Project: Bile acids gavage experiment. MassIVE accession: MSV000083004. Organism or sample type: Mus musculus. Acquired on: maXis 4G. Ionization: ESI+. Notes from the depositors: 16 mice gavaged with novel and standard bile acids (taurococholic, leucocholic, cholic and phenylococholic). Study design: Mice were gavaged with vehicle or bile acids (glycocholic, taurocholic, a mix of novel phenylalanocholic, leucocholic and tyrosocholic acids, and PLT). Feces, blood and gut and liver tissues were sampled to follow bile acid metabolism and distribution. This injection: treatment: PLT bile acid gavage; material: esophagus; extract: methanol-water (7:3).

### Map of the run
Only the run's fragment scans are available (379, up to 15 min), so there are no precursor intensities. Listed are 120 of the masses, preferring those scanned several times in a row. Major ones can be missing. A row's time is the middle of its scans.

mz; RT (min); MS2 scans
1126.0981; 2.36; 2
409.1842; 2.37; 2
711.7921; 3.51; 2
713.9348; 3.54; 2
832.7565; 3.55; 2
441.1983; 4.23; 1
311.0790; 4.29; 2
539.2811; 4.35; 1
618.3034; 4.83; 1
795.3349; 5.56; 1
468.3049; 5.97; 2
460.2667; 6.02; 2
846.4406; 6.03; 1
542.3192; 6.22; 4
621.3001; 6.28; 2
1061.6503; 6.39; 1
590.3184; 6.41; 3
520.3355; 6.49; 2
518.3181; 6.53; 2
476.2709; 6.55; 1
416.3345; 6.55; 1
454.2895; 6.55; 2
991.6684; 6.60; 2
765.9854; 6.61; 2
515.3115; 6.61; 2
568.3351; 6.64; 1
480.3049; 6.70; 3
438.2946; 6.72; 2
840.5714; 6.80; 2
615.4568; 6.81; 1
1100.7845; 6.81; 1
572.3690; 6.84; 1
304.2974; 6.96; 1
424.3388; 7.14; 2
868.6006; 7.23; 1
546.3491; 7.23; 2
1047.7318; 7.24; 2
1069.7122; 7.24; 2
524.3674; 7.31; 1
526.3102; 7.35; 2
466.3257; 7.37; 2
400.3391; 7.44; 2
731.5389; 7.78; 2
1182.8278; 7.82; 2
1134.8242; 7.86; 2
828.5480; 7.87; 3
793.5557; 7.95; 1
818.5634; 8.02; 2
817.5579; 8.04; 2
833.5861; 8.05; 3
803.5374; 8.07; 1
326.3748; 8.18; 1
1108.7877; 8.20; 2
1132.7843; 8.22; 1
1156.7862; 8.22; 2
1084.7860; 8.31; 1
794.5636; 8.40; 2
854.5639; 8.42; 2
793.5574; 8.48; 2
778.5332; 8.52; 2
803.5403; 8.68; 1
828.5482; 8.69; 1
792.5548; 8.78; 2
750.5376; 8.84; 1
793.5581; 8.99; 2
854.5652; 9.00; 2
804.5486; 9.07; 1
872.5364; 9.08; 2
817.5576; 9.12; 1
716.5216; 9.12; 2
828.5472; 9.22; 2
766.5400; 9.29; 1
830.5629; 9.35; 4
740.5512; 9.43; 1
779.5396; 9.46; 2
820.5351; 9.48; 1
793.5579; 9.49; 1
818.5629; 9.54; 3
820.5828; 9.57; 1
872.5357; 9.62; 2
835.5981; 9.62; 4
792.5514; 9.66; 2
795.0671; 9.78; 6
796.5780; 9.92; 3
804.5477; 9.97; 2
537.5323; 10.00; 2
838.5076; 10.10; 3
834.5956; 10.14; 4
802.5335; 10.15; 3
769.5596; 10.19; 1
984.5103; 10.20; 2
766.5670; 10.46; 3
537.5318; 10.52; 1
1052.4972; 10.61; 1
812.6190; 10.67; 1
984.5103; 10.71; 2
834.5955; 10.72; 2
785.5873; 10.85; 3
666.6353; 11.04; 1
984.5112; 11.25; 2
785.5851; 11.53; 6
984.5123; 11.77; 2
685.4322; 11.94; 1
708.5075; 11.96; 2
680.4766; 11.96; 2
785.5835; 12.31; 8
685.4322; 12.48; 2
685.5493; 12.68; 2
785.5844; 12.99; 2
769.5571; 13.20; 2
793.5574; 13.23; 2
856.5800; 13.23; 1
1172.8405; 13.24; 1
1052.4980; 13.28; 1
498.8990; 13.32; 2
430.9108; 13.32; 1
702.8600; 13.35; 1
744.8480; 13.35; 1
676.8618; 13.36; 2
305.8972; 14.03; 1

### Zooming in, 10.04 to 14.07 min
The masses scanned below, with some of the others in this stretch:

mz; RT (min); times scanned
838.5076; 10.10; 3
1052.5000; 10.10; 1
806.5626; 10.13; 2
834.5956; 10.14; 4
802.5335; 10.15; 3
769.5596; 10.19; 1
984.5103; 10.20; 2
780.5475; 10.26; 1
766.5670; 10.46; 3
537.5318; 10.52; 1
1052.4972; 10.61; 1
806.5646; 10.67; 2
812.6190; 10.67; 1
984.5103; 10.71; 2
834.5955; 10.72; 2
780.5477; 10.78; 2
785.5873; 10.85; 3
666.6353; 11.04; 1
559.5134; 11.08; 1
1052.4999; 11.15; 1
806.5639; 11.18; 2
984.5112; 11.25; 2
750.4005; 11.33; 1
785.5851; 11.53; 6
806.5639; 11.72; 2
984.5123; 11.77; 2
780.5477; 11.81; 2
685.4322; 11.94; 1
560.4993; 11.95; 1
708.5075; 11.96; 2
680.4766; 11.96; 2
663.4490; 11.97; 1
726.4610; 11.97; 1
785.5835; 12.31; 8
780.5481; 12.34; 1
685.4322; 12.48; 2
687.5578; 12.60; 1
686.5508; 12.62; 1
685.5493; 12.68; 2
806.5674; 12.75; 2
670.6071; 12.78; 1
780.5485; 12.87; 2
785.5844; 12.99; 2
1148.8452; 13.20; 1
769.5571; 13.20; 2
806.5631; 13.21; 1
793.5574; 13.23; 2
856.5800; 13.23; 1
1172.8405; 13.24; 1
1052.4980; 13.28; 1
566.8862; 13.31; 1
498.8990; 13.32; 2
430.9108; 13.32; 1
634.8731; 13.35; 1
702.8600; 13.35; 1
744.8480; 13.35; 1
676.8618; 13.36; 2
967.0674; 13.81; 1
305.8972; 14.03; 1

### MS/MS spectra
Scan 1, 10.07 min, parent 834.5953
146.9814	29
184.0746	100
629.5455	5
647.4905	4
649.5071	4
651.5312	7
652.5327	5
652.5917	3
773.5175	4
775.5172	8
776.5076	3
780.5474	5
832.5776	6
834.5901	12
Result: Ion C48H85NO8P+, likely [M+H]+ of C48H84NO8P; structure open. Likely class: Glycerophospholipids.

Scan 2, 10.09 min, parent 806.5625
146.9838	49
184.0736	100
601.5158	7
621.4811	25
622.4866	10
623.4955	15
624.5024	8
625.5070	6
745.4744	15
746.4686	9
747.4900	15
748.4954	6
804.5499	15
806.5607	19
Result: Ion C46H81NO8P+, likely [M+H]+ of C46H80NO8P; structure open. This scan alone may not settle the call.
Peaks:
146.9838 = C4H4O4P+
621.4811 = C40H63NO4+•
624.5024 = C40H66NO4+

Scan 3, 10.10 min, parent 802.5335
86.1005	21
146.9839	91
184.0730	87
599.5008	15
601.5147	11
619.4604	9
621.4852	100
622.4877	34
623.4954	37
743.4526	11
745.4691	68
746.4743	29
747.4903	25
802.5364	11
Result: A weak lead: PC 38:7;O, C46H78NO9P, [M+H-H2O]+.
Peaks:
146.9839 = C4H4O4P+
745.4691 = C42H68NO8P+•
747.4903 = C42H70NO8P+•
802.5364 = precursor

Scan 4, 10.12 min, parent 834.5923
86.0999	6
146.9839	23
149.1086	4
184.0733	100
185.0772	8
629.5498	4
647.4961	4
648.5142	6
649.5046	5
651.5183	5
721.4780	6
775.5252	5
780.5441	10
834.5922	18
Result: Ion C48H85NO8P+, likely [M+H]+ of C48H84NO8P; structure open. Likely class: Glycerophospholipids.
Peaks:
146.9839 = C4H4O4P+
629.5498 = C41H73O4+
648.5142 = C39H71NO4P+
721.4780 = C41H70O8P+
775.5252 = C45H76O8P+ loss of C3H9N
780.5441 = C48H77O6P+•

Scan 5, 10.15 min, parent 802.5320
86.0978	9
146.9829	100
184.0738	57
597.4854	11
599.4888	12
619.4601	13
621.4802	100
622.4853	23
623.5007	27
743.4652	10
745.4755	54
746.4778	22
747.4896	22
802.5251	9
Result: Ion C46H77NO8P+, likely [M+H-H2O]+ of C46H78NO9P; structure open.

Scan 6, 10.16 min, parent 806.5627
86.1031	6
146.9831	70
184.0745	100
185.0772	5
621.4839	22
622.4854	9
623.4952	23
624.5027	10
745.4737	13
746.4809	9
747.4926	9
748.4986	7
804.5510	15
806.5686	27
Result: Ion C46H81NO8P+, likely [M+H]+ of C46H80NO8P; structure open. Likely class: Glycerophospholipids.
Peaks:
624.5027 = C40H66NO4+
747.4926 = C43H72O8P+ loss of C3H9N
806.5686 = precursor

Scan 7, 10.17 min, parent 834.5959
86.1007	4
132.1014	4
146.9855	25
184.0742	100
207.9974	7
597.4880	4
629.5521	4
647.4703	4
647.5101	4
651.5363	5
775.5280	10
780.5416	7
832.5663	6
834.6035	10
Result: Ion C48H85NO8P+, likely [M+H]+ of C48H84NO8P; structure open. Likely class: Glycerophospholipids.
Peaks:
132.1014 = C6H14NO2+
146.9855 = C4H4O4P+
629.5521 = C41H73O4+
775.5280 = C45H76O8P+ loss of C3H9N
834.6035 = precursor

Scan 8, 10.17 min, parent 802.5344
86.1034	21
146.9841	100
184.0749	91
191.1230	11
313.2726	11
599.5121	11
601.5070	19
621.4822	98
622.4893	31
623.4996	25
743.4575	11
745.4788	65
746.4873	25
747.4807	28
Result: Best ion formula, uncertain: C46H77NO8P+.
Peaks:
146.9841 = C4H4O4P+
313.2726 = C19H37O3+
745.4788 = C43H70O8P+ loss of C3H7N
747.4807 = C42H70NO8P+•

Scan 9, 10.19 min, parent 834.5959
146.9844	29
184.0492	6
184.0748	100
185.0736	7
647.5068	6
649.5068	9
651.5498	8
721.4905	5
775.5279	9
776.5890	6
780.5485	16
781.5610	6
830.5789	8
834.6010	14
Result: Ion C48H85NO8P+, likely [M+H]+ of C48H84NO8P; structure open. Likely class: Glycerophospholipids.
Peaks:
146.9844 = C4H4O4P+
775.5279 = C45H76O8P+ loss of C3H9N
780.5485 = C48H77O6P+•
834.6010 = precursor

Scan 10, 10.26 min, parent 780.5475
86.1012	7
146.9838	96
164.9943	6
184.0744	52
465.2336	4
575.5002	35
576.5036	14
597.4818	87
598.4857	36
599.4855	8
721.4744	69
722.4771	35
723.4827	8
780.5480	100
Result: Ion C42H80NNaO8P+, likely [M+Na]+ of C42H80NO8P; structure open.
Peaks:
146.9838 = C4H4O4P+
721.4744 = C39H71NaO8P+ loss of C3H9N
780.5480 = precursor

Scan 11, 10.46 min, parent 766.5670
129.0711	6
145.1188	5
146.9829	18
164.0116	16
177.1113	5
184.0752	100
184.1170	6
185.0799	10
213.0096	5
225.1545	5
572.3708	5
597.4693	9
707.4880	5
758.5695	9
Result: The ion is C44H81NO7P+. Likely class: Glycerophospholipids.
Peaks:
129.0711 = C10H9+
164.0116 = C4H7NO4P+
572.3708 = C30H55NO7P+

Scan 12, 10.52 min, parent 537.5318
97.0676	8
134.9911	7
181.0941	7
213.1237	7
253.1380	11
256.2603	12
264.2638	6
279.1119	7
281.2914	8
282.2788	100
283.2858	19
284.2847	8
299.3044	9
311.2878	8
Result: Best ion formula, uncertain: C34H69N2O2+.
Peaks:
282.2788 = C18H36NO+
299.3044 = C18H39N2O+
Structure candidates for C34H68N2O2 [M+H]+, most likely first:
N-[2-(hexadecanoylamino)ethyl]hexadecanamide, CCCCCCCCCCCCCCCC(=O)NCCNC(=O)CCCCCCCCCCCCCCC 0.39
2-hexyl-N-[2-(2-hexyldecanoylamino)ethyl]decanamide, CCCCCCCCC(CCCCCC)C(=O)NCCNC(=O)C(CCCCCC)CCCCCCCC 0.04
not listed 0.57

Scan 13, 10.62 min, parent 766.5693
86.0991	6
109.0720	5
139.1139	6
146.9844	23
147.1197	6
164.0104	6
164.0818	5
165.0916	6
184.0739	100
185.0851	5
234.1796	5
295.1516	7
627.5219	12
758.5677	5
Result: The ion is C44H81NO7P+. Likely class: Glycerophospholipids.
Peaks:
146.9844 = C4H4O4P+
164.0104 = C4H7NO4P+
165.0916 = C10H13O2+

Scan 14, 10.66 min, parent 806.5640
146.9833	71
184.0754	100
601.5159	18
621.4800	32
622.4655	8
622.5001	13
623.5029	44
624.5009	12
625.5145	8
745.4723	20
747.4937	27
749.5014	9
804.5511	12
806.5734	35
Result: Ion C46H81NO8P+, likely [M+H]+ of C46H80NO8P; structure open. This scan alone may not settle the call.
Peaks:
146.9833 = C4H4O4P+
621.4800 = C40H63NO4+•
747.4937 = C43H72O8P+ loss of C3H9N
806.5734 = precursor

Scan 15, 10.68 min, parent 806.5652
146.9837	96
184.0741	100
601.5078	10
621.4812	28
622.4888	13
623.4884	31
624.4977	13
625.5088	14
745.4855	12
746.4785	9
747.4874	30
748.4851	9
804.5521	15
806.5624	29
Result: Ion C46H81NO8P+, likely [M+H]+ of C46H80NO8P; structure open. Likely class: Glycerophospholipids.
Peaks:
146.9837 = C4H4O4P+
806.5624 = precursor

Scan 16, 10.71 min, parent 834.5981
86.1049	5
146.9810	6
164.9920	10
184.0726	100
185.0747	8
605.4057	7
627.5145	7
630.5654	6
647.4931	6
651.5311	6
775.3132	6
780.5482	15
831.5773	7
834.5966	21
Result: Ion C48H85NO8P+, likely [M+H]+ of C48H84NO8P; structure open. Likely class: Glycerophospholipids.
Peaks:
627.5145 = C37H72O5P+
780.5482 = C48H77O6P+•
834.5966 = precursor

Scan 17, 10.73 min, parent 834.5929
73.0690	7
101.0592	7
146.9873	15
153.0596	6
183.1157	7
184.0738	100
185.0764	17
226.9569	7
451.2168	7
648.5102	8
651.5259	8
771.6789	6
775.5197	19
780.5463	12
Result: Ion C48H85NO8P+, likely [M+H]+ of C48H84NO8P; structure open. Likely class: Glycerophospholipids.
Peaks:
101.0592 = C5H9O2+
648.5102 = C39H71NO4P+
780.5463 = C48H77O6P+•

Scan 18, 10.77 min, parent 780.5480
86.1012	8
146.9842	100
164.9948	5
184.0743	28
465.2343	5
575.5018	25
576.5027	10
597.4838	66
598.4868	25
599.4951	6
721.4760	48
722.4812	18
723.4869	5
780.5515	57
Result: Ion C42H80NNaO8P+, likely [M+Na]+ of C42H80NO8P; structure open. Likely class: Glycerophospholipids.
Peaks:
146.9842 = C4H4O4P+
721.4760 = C39H71NaO8P+ loss of C3H9N
780.5515 = precursor

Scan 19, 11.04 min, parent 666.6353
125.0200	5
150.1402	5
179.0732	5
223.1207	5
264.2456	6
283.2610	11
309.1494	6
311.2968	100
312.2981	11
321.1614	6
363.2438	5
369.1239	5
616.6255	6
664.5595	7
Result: Best ion formula, uncertain: C42H84NO4+.
Peaks:
311.2968 = C20H39O2+

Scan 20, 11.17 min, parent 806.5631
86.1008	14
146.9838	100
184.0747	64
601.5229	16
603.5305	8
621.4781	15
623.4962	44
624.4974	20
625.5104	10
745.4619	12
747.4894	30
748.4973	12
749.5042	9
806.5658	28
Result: Best ion formula, uncertain: C44H82NNaO8P+.
Peaks:
146.9838 = C4H4O4P+
747.4894 = C41H73NaO8P+ loss of C3H9N
748.4973 = C41H74NaO8P+•
806.5658 = precursor

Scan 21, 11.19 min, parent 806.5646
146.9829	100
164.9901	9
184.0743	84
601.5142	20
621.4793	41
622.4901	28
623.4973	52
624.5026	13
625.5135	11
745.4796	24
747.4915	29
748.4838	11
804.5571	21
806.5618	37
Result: Best ion formula, uncertain: C44H82NNaO8P+. This scan alone may not settle the call.
Peaks:
146.9829 = C2H5NaO4P+
747.4915 = C41H73NaO8P+ loss of C3H9N

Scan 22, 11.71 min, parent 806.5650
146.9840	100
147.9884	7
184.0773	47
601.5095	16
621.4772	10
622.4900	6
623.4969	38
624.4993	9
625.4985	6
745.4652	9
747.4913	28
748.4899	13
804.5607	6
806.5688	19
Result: Best ion formula, uncertain: C44H82NNaO8P+. Likely class: Glycerophospholipids. This scan alone may not settle the call.
Peaks:
146.9840 = C4H4O4P+
747.4913 = C41H73NaO8P+ loss of C3H9N
748.4899 = C40H72NNaO8P+ loss of C4H10
806.5688 = precursor

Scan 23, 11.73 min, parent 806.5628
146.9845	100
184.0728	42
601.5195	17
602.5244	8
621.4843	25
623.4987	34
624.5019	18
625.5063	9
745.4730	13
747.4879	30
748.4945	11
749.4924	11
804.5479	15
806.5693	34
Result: Best ion formula, uncertain: C44H82NNaO8P+. Likely class: Glycerophospholipids.
Peaks:
146.9845 = C4H4O4P+
748.4945 = C40H72NNaO8P+ loss of C4H10
749.4924 = C40H73NNaO8P+•
806.5693 = precursor

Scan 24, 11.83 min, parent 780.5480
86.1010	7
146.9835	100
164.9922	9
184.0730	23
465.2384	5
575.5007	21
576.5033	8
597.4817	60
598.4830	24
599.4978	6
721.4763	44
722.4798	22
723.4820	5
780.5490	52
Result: Ion C42H80NNaO8P+, likely [M+Na]+ of C42H80NO8P; structure open.
Peaks:
146.9835 = C4H4O4P+
164.9922 = C2H7NaO5P+
465.2384 = C23H39NaO6P+
721.4763 = C39H71NaO8P+ loss of C3H9N
722.4798 = C38H70NNaO8P+ loss of C4H10
780.5490 = precursor

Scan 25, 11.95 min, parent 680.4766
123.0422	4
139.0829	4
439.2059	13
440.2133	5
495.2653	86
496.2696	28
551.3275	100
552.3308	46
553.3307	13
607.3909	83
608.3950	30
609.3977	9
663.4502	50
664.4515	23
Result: Best ion formula, uncertain: C42H67NO4P+. Likely class: Organic phosphoric acids and derivatives.
Peaks:
439.2059 = C26H32O4P+
495.2653 = C30H40O4P+
551.3275 = C34H48O4P+
607.3909 = C38H56O4P+ loss of C4H11N
663.4502 = C42H64O4P+ loss of NH3

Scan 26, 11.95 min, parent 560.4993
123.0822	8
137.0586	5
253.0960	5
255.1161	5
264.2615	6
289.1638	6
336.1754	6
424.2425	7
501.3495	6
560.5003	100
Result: The ion is C34H67NNaO3+. Another ion of the same compound would help confirm this.

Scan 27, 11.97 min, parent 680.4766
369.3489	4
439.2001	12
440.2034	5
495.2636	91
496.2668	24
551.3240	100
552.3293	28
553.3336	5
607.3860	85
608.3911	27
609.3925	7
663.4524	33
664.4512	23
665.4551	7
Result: Best ion formula, uncertain: C42H67NO4P+.

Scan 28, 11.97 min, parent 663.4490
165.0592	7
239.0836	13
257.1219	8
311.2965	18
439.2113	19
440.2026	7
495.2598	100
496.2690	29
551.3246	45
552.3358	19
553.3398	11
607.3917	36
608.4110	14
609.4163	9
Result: [M+H]+ of C42H63O4P, probably Tris(2,4-di-tert-butylphenyl)phosphate, CC(C)(C)c1ccc(OP(=O)(Oc2ccc(C(C)(C)C)cc2C(C)(C)C)Oc2ccc(C(C)(C)C)cc2C(C)(C)C)c(C(C)(C)C)c1.

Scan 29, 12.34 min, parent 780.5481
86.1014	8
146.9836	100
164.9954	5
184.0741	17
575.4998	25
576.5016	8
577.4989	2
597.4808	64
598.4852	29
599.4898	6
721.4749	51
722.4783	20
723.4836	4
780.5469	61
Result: The ion is C42H80NNaO8P+. Likely class: Glycerophospholipids.
Peaks:
146.9836 = C4H4O4P+
721.4749 = C39H71NaO8P+ loss of C3H9N
780.5469 = precursor

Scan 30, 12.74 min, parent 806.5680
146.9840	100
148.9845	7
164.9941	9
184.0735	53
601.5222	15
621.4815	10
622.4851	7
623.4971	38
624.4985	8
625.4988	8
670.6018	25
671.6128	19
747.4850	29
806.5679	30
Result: Probably PC 38:6, C46H80NO8P, as [M+H]+.
Peaks:
146.9840 = C4H4O4P+
164.9941 = C4H6O5P+
601.5222 = C39H69O4+
621.4815 = C34H70O7P+

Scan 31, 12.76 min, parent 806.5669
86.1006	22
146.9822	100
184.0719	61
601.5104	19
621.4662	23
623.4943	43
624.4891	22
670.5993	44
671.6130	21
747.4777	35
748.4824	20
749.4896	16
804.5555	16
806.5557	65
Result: Best ion formula, uncertain: C46H81NO8P+.

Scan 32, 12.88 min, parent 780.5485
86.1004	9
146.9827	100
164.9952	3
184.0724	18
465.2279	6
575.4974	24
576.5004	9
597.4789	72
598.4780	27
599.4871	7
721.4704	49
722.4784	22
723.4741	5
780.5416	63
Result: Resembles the [M+Na]+ spectrum of PC 34:1 (m/z 782.5670); the precursor differs by -H2. (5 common, 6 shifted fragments) That gives C42H80NO8P ([M+Na]+). Likely change: two fewer hydrogens (one more ring or double bond). The scaffold is a hypothesis.
Peaks:
146.9827 = C2H5NaO4P+
722.4784 = C38H70NNaO8P+ loss of C4H10

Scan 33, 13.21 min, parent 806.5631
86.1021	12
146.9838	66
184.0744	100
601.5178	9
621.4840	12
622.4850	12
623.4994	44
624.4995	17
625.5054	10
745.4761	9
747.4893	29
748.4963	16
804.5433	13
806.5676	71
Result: Best ion formula, uncertain: C44H82NNaO8P+. Likely class: Glycerophospholipids.
Peaks:
146.9838 = C4H4O4P+
747.4893 = C41H73NaO8P+ loss of C3H9N
806.5676 = precursor

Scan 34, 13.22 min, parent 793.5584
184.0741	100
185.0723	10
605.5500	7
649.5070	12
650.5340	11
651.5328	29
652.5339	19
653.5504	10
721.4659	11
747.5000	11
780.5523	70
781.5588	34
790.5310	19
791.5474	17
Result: Best ion formula, uncertain: C45H79NO8P+. The selected precursor is its M+1 isotope peak.

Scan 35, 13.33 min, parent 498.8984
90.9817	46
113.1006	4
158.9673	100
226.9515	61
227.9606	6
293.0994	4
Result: Likely salt cluster ion.

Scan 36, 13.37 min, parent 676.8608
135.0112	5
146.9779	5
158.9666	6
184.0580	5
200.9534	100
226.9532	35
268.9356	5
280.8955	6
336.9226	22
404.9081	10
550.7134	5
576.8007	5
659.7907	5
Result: Likely inorganic or metal-containing ion.

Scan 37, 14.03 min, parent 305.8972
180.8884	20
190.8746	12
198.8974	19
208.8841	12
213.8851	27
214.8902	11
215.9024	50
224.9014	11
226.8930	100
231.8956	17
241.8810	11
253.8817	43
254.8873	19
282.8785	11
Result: Likely inorganic or metal-containing ion.

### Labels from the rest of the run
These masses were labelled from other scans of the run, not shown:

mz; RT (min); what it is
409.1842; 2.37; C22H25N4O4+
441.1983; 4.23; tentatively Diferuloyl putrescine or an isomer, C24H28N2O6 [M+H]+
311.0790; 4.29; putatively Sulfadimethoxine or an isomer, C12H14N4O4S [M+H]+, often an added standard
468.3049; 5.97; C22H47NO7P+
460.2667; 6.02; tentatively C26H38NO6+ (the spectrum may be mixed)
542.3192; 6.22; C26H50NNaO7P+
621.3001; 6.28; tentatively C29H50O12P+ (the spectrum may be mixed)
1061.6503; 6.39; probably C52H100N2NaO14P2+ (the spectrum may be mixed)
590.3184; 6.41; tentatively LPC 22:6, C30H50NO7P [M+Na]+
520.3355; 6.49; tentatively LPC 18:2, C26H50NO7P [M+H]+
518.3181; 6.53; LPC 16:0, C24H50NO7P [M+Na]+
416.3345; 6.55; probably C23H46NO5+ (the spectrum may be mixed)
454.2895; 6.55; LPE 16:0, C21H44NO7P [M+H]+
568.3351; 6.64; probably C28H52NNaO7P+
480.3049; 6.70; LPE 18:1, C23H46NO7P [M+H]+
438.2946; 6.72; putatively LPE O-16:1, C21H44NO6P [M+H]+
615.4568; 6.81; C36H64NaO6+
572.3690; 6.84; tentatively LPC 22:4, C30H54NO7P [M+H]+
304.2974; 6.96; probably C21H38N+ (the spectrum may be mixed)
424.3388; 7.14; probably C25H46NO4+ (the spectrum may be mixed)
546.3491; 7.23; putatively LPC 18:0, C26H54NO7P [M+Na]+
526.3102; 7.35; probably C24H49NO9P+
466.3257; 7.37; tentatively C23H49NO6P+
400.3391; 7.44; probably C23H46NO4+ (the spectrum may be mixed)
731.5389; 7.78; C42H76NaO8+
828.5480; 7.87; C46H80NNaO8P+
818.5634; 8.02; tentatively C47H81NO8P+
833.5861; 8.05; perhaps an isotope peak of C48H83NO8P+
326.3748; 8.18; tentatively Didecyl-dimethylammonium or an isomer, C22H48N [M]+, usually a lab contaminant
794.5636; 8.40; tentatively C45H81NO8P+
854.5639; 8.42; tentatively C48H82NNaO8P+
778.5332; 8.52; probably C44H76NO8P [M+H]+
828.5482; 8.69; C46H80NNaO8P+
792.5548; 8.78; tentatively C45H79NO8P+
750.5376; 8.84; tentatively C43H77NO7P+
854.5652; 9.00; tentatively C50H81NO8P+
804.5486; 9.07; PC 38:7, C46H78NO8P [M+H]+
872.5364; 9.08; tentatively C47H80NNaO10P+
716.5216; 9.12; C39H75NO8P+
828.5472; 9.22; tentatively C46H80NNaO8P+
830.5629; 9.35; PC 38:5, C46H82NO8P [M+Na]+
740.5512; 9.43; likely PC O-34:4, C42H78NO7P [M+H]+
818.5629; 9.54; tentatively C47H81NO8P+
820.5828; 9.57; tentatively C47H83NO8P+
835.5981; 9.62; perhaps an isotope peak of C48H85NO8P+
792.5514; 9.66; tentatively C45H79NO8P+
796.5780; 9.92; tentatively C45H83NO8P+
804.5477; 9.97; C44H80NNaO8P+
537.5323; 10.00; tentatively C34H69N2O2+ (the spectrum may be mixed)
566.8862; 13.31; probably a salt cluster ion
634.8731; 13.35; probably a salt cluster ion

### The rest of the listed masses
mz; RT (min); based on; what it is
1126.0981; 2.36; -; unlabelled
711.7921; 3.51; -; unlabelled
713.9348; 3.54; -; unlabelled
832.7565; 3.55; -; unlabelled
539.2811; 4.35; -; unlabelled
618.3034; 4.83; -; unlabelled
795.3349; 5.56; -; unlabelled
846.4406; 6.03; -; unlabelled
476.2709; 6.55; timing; probably [M+Na]+ of the molecule that gives 454.2895 (LPE 16:0)
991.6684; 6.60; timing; probably [2M+H]+ of the molecule that gives 518.3181 (LPC 16:0)
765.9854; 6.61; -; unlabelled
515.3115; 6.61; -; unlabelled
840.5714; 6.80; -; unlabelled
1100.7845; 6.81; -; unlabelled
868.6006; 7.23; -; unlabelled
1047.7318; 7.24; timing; probably [2M+H]+ of the molecule that gives 546.3491 (putatively LPC 18:0)
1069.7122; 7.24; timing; probably [2M+Na]+ of the molecule that gives 546.3491 (putatively LPC 18:0)
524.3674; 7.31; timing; probably [M+H]+ of the molecule that gives 546.3491 (putatively LPC 18:0)
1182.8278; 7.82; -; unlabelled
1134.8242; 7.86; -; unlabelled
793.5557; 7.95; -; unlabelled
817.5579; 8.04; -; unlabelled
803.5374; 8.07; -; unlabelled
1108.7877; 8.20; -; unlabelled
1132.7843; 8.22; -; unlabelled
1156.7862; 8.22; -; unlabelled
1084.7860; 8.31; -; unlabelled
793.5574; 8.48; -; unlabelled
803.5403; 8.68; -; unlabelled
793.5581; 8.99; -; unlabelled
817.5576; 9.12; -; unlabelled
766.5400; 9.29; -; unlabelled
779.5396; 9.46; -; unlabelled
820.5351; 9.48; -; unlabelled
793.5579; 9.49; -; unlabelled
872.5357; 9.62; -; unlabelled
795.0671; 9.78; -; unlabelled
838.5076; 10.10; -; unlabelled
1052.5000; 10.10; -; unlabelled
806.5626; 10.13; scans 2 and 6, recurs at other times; probably C46H80NO8P [M+H]+ (perhaps background, or a peak's tail)
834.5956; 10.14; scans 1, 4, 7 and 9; probably C48H84NO8P [M+H]+
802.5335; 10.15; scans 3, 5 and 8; tentatively PC 38:7;O, C46H78NO9P [M+H-H2O]+
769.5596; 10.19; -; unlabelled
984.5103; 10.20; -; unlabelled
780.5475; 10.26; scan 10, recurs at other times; probably C42H80NO8P [M+Na]+ (perhaps background, or a peak's tail)
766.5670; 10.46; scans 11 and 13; C44H81NO7P+
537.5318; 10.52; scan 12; tentatively C34H69N2O2+
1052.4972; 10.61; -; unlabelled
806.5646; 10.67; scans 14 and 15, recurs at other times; probably C46H80NO8P [M+H]+ (perhaps background, or a peak's tail)
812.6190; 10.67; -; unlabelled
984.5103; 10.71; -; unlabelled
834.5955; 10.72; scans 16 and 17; probably C48H84NO8P [M+H]+
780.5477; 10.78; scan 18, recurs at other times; probably C42H80NO8P [M+Na]+ (perhaps background, or a peak's tail)
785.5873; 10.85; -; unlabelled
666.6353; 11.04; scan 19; tentatively C42H84NO4+
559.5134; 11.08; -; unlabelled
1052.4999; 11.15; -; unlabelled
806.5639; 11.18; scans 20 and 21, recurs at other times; tentatively C44H82NNaO8P+ (perhaps background, or a peak's tail)
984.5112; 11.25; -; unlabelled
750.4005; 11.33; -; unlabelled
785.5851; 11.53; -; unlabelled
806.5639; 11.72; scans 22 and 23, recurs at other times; tentatively C44H82NNaO8P+ (perhaps background, or a peak's tail)
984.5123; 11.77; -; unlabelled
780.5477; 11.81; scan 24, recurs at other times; probably C42H80NO8P [M+Na]+ (perhaps background, or a peak's tail)
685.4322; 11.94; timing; probably [M+Na]+ of the molecule that gives 663.4490 (likely Tris(2,4-di-tert-butylphenyl)phosphate), usually a lab contaminant
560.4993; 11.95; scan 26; probably C34H67NNaO3+
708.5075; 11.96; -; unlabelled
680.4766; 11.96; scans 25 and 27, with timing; probably [M+NH4]+ of the molecule that gives 663.4490 (likely Tris(2,4-di-tert-butylphenyl)phosphate), usually a lab contaminant
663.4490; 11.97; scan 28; likely Tris(2,4-di-tert-butylphenyl)phosphate, C42H63O4P [M+H]+, usually a lab contaminant
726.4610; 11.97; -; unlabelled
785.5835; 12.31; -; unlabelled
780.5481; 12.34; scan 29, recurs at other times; C42H80NNaO8P+ (perhaps background, or a peak's tail)
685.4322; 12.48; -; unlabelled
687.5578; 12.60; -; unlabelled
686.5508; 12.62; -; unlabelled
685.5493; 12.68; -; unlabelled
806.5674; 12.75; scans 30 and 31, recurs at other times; likely PC 38:6, C46H80NO8P [M+H]+ (perhaps background, or a peak's tail)
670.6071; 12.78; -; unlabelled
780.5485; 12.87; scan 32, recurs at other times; probably C42H80NO8P [M+Na]+ (perhaps background, or a peak's tail)
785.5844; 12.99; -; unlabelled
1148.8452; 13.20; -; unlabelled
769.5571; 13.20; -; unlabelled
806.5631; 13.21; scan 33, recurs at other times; tentatively C44H82NNaO8P+ (perhaps background, or a peak's tail)
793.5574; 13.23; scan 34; perhaps an isotope peak of C45H79NO8P+
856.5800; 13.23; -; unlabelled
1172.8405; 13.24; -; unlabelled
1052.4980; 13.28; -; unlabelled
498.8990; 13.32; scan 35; probably a salt cluster ion
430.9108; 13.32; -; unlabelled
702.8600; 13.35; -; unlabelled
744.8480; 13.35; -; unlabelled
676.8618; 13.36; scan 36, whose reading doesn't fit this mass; unlabelled
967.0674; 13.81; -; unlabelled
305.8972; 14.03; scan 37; probably an inorganic or metal-containing ion

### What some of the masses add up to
- At 6.53 min, 2 masses probably come from one molecule, LPC 16:0 (C24H50NO7P): 518.3181 [M+Na]+ and 991.6684 [2M+H]+.
- At 6.55 min, 2 masses probably come from one molecule, LPE 16:0 (C21H44NO7P): 454.2895 [M+H]+ and 476.2709 [M+Na]+.
- At 7.23 min, 4 masses probably come from one molecule, putatively LPC 18:0 (C26H54NO7P): 546.3491 [M+Na]+, 524.3674 [M+H]+, 1047.7318 [2M+H]+ and 1069.7122 [2M+Na]+.
- At 11.97 min, 3 masses probably come from one molecule, likely Tris(2,4-di-tert-butylphenyl)phosphate (C42H63O4P), usually a lab contaminant: 663.4490 [M+H]+, 685.4322 [M+Na]+ and 680.4766 [M+NH4]+.